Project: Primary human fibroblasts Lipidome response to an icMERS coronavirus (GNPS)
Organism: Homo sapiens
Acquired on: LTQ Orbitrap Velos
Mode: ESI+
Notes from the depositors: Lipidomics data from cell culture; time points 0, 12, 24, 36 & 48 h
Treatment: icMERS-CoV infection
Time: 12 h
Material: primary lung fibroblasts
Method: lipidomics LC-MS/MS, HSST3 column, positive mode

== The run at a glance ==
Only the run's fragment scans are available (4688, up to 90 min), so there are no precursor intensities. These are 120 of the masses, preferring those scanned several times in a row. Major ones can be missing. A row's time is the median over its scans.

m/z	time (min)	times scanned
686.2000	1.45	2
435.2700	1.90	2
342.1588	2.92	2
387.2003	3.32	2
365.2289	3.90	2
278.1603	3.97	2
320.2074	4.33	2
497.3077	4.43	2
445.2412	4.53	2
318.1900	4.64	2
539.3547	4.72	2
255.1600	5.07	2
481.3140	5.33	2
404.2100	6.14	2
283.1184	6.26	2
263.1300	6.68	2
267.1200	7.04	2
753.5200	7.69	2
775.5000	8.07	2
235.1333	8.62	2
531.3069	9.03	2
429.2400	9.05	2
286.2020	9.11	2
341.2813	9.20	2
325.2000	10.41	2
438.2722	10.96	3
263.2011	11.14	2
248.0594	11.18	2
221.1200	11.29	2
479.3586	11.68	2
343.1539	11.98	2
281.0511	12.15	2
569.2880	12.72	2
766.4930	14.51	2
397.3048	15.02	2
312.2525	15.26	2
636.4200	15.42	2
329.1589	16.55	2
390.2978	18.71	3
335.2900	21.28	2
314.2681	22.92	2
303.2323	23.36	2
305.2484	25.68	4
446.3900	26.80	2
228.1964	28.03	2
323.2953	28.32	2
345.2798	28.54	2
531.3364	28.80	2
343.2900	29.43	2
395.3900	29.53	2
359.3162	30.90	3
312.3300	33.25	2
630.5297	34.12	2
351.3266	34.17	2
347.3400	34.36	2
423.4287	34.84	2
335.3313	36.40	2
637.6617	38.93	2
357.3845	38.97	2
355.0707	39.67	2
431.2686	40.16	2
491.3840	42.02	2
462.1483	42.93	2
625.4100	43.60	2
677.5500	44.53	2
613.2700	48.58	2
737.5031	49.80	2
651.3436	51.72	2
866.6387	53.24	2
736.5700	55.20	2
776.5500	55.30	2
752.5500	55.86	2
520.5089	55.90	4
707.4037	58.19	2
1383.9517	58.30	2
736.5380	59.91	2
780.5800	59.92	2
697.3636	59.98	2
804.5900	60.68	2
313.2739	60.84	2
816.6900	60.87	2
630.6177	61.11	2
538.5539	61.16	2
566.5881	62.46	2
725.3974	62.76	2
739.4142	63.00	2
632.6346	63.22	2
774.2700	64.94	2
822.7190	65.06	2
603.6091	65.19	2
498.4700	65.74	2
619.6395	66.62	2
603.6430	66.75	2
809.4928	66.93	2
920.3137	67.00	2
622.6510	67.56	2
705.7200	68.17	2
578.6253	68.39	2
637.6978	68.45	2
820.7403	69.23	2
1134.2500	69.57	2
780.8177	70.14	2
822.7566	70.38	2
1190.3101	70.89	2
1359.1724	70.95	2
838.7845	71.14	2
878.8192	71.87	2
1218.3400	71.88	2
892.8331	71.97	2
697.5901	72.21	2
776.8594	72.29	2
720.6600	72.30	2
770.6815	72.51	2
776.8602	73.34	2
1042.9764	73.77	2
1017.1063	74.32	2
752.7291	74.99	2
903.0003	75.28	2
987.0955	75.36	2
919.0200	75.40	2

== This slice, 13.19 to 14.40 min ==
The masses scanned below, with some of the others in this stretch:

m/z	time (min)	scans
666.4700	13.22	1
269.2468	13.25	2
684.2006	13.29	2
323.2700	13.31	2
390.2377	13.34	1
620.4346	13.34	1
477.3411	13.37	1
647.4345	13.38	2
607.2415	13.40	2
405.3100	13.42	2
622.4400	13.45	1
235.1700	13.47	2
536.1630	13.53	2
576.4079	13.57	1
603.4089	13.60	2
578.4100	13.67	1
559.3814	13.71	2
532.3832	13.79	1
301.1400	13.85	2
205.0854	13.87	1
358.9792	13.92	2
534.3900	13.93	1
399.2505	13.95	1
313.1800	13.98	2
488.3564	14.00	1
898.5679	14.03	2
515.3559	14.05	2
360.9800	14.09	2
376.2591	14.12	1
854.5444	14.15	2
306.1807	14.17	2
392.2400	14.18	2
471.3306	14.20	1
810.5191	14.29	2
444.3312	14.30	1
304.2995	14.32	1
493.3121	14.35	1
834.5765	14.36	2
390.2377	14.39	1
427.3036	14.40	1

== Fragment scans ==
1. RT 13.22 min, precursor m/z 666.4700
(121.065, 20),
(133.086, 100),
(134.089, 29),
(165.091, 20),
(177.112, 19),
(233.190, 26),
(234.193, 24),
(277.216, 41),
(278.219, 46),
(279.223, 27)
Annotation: Ion formula probably C34H66NO11+. The selected precursor is its M+2 isotope peak.

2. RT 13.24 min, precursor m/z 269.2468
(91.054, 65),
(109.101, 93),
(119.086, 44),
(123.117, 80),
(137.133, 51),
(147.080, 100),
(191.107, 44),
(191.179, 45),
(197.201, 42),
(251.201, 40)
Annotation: Ion C17H33O2+, likely [M+H]+ of C17H32O2; structure open.
Annotated peaks:
191.179: C14H23+
137.133: C10H17+ (C7H16O2 lost)
123.117: C9H15+ (C8H18O2 lost)
119.086: C9H11+
109.101: C8H13+ (C9H20O2 lost)
91.054: C7H7+

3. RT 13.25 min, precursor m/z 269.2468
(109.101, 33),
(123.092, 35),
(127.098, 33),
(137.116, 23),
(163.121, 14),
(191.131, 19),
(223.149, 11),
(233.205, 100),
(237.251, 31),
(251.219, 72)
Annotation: The ion is C17H33O2+. This scan alone may not settle the call. Much of the strong signal is not assigned to this ion.

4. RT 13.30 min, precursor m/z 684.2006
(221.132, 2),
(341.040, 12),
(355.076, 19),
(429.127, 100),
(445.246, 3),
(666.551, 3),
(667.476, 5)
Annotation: Reads as siloxane background ion. This scan alone may not settle the call.

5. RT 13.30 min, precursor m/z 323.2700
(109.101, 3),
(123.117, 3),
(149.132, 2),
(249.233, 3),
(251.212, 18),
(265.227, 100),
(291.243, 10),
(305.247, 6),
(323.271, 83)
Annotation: Mass differences fit CH4O to 291.243. Candidate ion formulas, none certain: C19H35N2O2+, score 0.25. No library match.

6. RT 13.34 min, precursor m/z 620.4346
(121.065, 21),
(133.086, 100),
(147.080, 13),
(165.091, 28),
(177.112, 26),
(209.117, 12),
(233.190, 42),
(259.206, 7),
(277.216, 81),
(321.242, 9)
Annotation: Tentatively CCCCCCCCc1ccc(OCCOCCOCCOCCOCCOCCOCCOCCOCCO)cc1 or a related isomer (C32H58O10, [M+NH4]+). Likely class: Benzene and substituted derivatives.
Annotated peaks:
321.242: C20H33O3+
277.216: C18H29O2+
259.206: C18H27O+
233.190: C16H25O+
209.117: C12H17O3+
177.112: C8H17O4+
165.091: C10H13O2+
147.080: C10H11O+
133.086: C6H13O3+
121.065: C8H9O+

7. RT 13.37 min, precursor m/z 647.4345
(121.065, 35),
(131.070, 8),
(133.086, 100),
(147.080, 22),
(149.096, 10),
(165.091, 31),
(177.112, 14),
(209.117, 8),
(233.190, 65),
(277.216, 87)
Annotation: Tentatively Oxtoxynol-10, CC(C)(C)CC(C)(C)c1ccc(OCCOCCOCCOCCOCCOCCOCCOCCOCCOCCO)cc1 or a related isomer (C34H62O11, [M+H]+).
Ranked candidates for C34H62O11 [M+H]+:
Oxtoxynol-10, CC(C)(C)CC(C)(C)c1ccc(OCCOCCOCCOCCOCCOCCOCCOCCOCCOCCO)cc1 38%
CCCCCCCCc1ccc(OCCOCCOCCOCCOCCOCCOCCOCCOCCOCCO)cc1 10%
CC(C)(C)CC(C)(C)c1ccccc1OCCOCCOCCOCCOCCOCCOCCOCCOCCOCCO 4%
not listed 48%
Annotated peaks:
277.216: C18H29O2+
233.190: C16H25O+
209.117: C12H17O3+
177.112: C8H17O4+
165.091: C10H13O2+
149.096: C10H13O+
147.080: C10H11O+
133.086: C6H13O3+
131.070: C6H11O3+
121.065: C8H9O+

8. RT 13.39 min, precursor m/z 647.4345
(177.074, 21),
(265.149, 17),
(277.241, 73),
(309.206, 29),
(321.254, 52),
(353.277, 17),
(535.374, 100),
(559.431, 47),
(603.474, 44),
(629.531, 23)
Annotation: The ion is C34H63O11+. This scan alone may not settle the call. Much of the strong signal is not assigned to this ion.

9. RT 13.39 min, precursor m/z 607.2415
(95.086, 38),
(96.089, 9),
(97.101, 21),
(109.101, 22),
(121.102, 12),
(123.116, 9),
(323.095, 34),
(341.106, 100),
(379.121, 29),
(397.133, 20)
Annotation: Fragments with one fitting formula: 121.102 C9H13+, 97.101 C7H13+. Candidate ion formulas, none certain: C30H39O13+, score 0.19. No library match.

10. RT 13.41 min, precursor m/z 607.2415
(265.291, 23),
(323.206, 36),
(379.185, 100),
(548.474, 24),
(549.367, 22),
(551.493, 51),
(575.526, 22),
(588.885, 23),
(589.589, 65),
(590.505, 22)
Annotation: Ion formula probably C36H40KO6+. Another ion of the same compound would help confirm this.

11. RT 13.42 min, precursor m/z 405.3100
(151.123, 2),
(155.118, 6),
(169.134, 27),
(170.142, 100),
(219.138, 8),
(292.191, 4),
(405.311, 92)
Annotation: Candidate ion formulas, none certain: C24H41N2O3+, score 0.60. The first would be C24H40N2O3 as [M+H]+. Under C24H41N2O3+: assigned ions: 292.191 C17H26NO3+, 219.138 C14H19O2+, 169.134 C9H17N2O+, 155.118 C8H15N2O+. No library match.

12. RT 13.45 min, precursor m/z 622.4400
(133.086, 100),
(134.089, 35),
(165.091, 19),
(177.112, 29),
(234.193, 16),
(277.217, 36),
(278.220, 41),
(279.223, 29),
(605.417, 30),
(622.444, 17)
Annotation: Ion formula probably C32H62NO10+. The selected precursor is its M+2 isotope peak.

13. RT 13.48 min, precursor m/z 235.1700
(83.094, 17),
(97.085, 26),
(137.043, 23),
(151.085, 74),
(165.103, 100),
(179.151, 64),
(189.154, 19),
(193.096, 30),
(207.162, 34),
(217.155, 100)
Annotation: The ion is C15H23O2+. This scan alone may not settle the call. Much of the strong signal is not assigned to this ion.

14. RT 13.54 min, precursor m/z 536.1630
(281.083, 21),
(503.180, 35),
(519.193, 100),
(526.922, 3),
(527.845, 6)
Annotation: Reads as siloxane background ion. This scan alone may not settle the call.

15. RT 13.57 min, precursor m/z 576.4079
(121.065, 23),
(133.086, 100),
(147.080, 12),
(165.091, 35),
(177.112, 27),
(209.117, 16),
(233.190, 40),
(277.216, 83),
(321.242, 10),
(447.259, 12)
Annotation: Tentatively Anapoe-X-114, CC(C)(C)CC(C)(C)c1ccc(OCCOCCOCCOCCOCCOCCOCCOCCO)cc1 or a related isomer (C30H54O9, [M+NH4]+). Likely class: Benzene and substituted derivatives.
Ranked candidates for C30H54O9 [M+NH4]+:
Anapoe-X-114, CC(C)(C)CC(C)(C)c1ccc(OCCOCCOCCOCCOCCOCCOCCOCCO)cc1 36%
not listed 64%
Annotated peaks:
447.259: C22H39O9+ (C8H19N lost)
277.216: C18H29O2+
233.190: C16H25O+
209.117: C12H17O3+
177.112: C8H17O4+
165.091: C10H13O2+
147.080: C10H11O+
133.086: C6H13O3+
121.065: C8H9O+

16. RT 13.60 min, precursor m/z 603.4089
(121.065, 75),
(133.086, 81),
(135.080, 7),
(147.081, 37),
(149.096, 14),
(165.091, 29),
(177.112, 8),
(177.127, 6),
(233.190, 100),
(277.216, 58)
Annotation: Tentatively Igepal CA, CC(C)(C)CC(C)(C)c1ccc(OCCOCCOCCOCCOCCOCCOCCOCCOCCO)cc1 (C32H58O10, [M+H]+). Likely class: Benzene and substituted derivatives. This scan alone may not settle the call.
Ranked candidates for C32H58O10 [M+H]+:
Igepal CA, CC(C)(C)CC(C)(C)c1ccc(OCCOCCOCCOCCOCCOCCOCCOCCOCCO)cc1 51%
not listed 49%
Annotated peaks:
277.216: C18H29O2+
233.190: C16H25O+
177.127: C12H17O+
177.112: C8H17O4+
165.091: C10H13O2+
149.096: C10H13O+
147.081: C10H11O+
135.080: C9H11O+
133.086: C6H13O3+
121.065: C8H9O+

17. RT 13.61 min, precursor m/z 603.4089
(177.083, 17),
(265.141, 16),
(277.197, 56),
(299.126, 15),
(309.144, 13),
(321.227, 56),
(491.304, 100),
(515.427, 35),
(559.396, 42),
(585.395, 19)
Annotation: The ion is C32H59O10+. This scan alone may not settle the call.

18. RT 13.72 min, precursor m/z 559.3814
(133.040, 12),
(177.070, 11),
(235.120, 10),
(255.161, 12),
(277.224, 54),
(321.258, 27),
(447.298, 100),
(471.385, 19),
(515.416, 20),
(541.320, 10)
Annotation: The ion is C30H55O9+. This scan alone may not settle the call.

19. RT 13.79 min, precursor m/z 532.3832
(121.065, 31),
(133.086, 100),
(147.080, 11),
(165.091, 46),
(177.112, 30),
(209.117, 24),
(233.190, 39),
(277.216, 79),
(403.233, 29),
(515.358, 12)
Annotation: Tentatively CC(C)(C)CC(C)(C)c1ccc(OCCOCCOCCOCCOCCOCCOCCO)cc1 or a related isomer (C28H50O8, [M+NH4]+). Likely class: Benzene and substituted derivatives.
Ranked candidates for C28H50O8 [M+NH4]+:
CC(C)(C)CC(C)(C)c1ccc(OCCOCCOCCOCCOCCOCCOCCO)cc1 43%
not listed 57%
Annotated peaks:
515.358: C28H51O8+ (NH3 lost)
403.233: C20H35O8+ (C8H19N lost)
277.216: C18H29O2+
233.190: C16H25O+
209.117: C12H17O3+
165.091: C10H13O2+
147.080: C10H11O+
121.065: C8H9O+

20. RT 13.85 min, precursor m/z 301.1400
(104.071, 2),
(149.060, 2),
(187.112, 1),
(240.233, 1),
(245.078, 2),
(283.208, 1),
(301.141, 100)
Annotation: Ion formula probably C16H22NaO4+.
Annotated peaks:
301.141: precursor
245.078: C12H14NaO4+ (C4H8 lost)
187.112: C13H15O+ (C3H7NaO3 lost)
149.060: C9H9O2+ (C7H13NaO2 lost)

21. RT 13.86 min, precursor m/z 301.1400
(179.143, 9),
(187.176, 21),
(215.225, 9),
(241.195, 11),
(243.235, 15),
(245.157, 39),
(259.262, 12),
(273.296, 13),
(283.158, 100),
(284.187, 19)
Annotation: The ion is C16H22NaO4+. This scan alone may not settle the call.

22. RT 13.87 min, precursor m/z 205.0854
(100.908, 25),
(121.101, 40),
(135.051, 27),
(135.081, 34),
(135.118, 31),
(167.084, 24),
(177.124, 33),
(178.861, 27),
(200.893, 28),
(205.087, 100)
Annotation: The ion is C12H13O3+. This scan alone may not settle the call.

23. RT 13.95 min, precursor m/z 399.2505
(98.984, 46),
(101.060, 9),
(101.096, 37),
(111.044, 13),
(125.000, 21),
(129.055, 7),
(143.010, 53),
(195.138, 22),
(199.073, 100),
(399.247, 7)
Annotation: Tentatively Tri(butoxyethyl)phosphate, CCCCOCCOP(=O)(OCCOCCCC)OCCOCCCC (C18H39O7P, [M+H]+). Likely class: Organic phosphoric acids and derivatives.
Ranked candidates for C18H39O7P [M+H]+:
Tri(butoxyethyl)phosphate, CCCCOCCOP(=O)(OCCOCCCC)OCCOCCCC 56%
not listed 44%
Annotated peaks:
399.247: precursor
199.073: C6H16O5P+
195.138: C12H19O2+
143.010: C2H8O5P+
129.055: C6H9O3+
125.000: C2H6O4P+
111.044: C6H7O2+
101.096: C6H13O+
101.060: C5H9O2+
98.984: H4O4P+

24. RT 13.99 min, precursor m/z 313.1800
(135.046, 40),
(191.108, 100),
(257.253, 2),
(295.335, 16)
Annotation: Ion formula probably C20H25O3+.
Annotated peaks:
191.108: C12H15O2+ (C8H10O lost)
135.046: C8H7O2+ (C12H18O lost)

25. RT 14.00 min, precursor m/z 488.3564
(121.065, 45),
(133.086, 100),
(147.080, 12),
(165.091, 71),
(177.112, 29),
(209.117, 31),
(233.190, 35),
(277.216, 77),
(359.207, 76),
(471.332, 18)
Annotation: Tentatively CC(C)(C)CC(C)(C)c1ccc(OCCOCCOCCOCCOCCOCCO)cc1 or a related isomer (C26H46O7, [M+NH4]+). Likely class: Benzene and substituted derivatives.
Ranked candidates for C26H46O7 [M+NH4]+:
CC(C)(C)CC(C)(C)c1ccc(OCCOCCOCCOCCOCCOCCO)cc1 42%
not listed 58%
Annotated peaks:
471.332: C26H47O7+ (NH3 lost)
359.207: C18H31O7+ (C8H19N lost)
233.190: C16H25O+
209.117: C12H17O3+
165.091: C10H13O2+
147.080: C10H11O+
121.065: C8H9O+

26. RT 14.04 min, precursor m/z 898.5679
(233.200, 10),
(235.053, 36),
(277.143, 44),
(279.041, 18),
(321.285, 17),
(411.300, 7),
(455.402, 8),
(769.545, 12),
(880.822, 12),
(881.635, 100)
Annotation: The ion is C44H84NO17+. This scan alone may not settle the call.

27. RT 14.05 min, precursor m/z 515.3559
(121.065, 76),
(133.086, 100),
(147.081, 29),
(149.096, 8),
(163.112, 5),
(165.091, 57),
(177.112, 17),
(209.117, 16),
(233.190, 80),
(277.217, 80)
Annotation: Tentatively CC(C)(C)CC(C)(C)c1ccc(OCCOCCOCCOCCOCCOCCOCCO)cc1 or a related isomer (C28H50O8, [M+H]+). Likely class: Benzene and substituted derivatives.
Ranked candidates for C28H50O8 [M+H]+:
CC(C)(C)CC(C)(C)c1ccc(OCCOCCOCCOCCOCCOCCOCCO)cc1 49%
CCCCCCCCc1ccc(OCCOCCOCCOCCOCCOCCOCCO)cc1 3%
not listed 48%
Annotated peaks:
277.217: C18H29O2+
233.190: C16H25O+
209.117: C12H17O3+
165.091: C10H13O2+
163.112: C11H15O+
149.096: C10H13O+
147.081: C10H11O+
121.065: C8H9O+

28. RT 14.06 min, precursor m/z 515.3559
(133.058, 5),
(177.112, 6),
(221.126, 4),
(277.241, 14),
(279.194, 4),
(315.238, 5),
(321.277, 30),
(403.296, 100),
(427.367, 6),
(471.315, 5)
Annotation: The ion is C28H51O8+. This scan alone may not settle the call. Much of the strong signal is not assigned to this ion.

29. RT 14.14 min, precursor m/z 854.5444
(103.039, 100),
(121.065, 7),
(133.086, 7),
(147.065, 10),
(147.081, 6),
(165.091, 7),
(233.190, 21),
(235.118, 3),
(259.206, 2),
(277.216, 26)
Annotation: Tentatively CCCCCCCCc1ccc(OCCOCCOCCOCCOCCOCCOCCOCCOCCOCCOCCOCCOCCOCC(=O)O)cc1 or a related isomer (C42H76O16, [M+NH4]+).
Annotated peaks:
277.216: C18H29O2+
233.190: C16H25O+
165.091: C10H13O2+
147.081: C10H11O+
147.065: C6H11O4+
133.086: C6H13O3+
121.065: C8H9O+
103.039: C4H7O3+

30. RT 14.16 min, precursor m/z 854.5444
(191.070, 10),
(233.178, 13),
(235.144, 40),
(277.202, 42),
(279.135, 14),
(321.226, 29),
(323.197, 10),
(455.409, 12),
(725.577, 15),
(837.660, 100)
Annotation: The ion is C42H80NO16+. This scan alone may not settle the call. Much of the strong signal is not assigned to this ion.

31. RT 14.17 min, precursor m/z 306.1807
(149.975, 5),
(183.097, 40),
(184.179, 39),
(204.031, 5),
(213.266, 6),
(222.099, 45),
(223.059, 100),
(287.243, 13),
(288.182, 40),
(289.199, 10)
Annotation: Ion formula probably C16H24N3O3+. This scan alone may not settle the call.

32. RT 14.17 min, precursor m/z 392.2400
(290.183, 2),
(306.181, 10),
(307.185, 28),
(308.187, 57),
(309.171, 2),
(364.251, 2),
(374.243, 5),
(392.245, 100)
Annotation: Candidate ion formulas, none certain: C17H34N3O7+, score 0.12. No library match.

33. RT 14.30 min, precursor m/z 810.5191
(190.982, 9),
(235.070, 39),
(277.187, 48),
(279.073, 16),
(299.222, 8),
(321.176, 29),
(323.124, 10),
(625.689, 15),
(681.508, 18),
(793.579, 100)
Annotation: The ion is C40H76NO15+. This scan alone may not settle the call.
Annotated peaks:
299.222: C17H31O4+
279.073: C10H15O9+
190.982: C5H3O8+

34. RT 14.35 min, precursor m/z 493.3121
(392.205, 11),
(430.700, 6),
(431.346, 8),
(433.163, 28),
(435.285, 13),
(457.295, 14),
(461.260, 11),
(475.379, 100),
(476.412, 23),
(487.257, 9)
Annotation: The ion is C26H46NaO7+. Another ion of the same compound would help confirm this.

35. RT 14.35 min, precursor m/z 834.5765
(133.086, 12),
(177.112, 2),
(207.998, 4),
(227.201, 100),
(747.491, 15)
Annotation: Tentatively CCCCCCCCCCCC(=O)OCCOCCOCCOCCOCCOCCOCCOCCOCCOCCOCCOCCOCCOCCO or a related isomer (C40H80O16, [M+NH4]+).
Ranked candidates for C40H80O16 [M+NH4]+:
CCCCCCCCCCCC(=O)OCCOCCOCCOCCOCCOCCOCCOCCOCCOCCOCCOCCOCCOCCO 32%
not listed 68%
Annotated peaks:
227.201: C14H27O2+
133.086: C6H13O3+

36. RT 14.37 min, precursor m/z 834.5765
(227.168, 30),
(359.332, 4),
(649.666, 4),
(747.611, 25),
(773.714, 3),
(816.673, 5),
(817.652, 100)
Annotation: Ion formula probably C40H84NO16+. This scan alone may not settle the call. Much of the strong signal is not assigned to this ion.

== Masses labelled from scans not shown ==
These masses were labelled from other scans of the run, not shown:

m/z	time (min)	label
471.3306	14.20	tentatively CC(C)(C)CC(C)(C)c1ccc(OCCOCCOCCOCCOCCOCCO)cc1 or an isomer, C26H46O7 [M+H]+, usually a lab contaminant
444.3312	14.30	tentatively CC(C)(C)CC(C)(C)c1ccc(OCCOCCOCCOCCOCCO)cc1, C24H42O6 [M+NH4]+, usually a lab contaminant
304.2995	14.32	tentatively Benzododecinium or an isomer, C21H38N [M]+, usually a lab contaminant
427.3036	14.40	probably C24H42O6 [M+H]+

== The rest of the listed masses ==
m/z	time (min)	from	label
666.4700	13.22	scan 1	perhaps an isotope peak of C34H66NO11+
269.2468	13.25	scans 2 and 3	probably C17H32O2 [M+H]+
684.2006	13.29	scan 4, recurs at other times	probably a siloxane background ion (perhaps background, or a peak's tail)
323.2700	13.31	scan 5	unassigned
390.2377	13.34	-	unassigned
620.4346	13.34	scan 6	tentatively CCCCCCCCc1ccc(OCCOCCOCCOCCOCCOCCOCCOCCOCCO)cc1 or an isomer, C32H58O10 [M+NH4]+, usually a lab contaminant
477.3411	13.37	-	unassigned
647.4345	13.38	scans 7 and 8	tentatively Oxtoxynol-10 or an isomer, C34H62O11 [M+H]+, usually a lab contaminant
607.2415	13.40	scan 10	tentatively C36H40KO6+
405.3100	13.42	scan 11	unassigned
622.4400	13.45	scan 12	perhaps an isotope peak of C32H62NO10+
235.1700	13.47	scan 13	probably C15H23O2+ (the spectrum may be mixed)
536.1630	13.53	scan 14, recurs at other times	probably a siloxane background ion (perhaps background, or a peak's tail)
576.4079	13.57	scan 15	tentatively Anapoe-X-114 or an isomer, C30H54O9 [M+NH4]+, usually a lab contaminant
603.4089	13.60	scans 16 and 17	tentatively Igepal CA, C32H58O10 [M+H]+, usually a lab contaminant
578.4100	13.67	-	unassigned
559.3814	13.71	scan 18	probably C30H55O9+
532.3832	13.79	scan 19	tentatively CC(C)(C)CC(C)(C)c1ccc(OCCOCCOCCOCCOCCOCCOCCO)cc1 or an isomer, C28H50O8 [M+NH4]+, usually a lab contaminant
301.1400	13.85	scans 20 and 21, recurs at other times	tentatively C16H22NaO4+ (perhaps background, or a peak's tail)
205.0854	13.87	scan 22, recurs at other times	probably C12H13O3+ (perhaps background, or a peak's tail)
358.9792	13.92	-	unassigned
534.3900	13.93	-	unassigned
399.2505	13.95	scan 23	tentatively Tri(butoxyethyl)phosphate, C18H39O7P [M+H]+, usually a lab contaminant
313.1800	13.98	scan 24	tentatively C20H25O3+
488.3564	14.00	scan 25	tentatively CC(C)(C)CC(C)(C)c1ccc(OCCOCCOCCOCCOCCOCCO)cc1 or an isomer, C26H46O7 [M+NH4]+, usually a lab contaminant
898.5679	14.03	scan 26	probably C44H84NO17+, in a PEG-type series, so probably a contaminant
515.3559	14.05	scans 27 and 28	tentatively CC(C)(C)CC(C)(C)c1ccc(OCCOCCOCCOCCOCCOCCOCCO)cc1 or an isomer, C28H50O8 [M+H]+, usually a lab contaminant
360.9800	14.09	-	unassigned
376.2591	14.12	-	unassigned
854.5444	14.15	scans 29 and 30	tentatively CCCCCCCCc1ccc(OCCOCCOCCOCCOCCOCCOCCOCCOCCOCCOCCOCCOCCOCC(=O)O)cc1 or an isomer, C42H76O16 [M+NH4]+, usually a lab contaminant
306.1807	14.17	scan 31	tentatively C16H24N3O3+
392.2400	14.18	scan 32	unassigned
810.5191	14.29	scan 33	probably C40H76NO15+, in a PEG-type series, so probably a contaminant
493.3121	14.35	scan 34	probably C26H46NaO7+
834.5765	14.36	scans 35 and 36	tentatively CCCCCCCCCCCC(=O)OCCOCCOCCOCCOCCOCCOCCOCCOCCOCCOCCOCCOCCOCCO or an isomer, C40H80O16 [M+NH4]+, usually a lab contaminant
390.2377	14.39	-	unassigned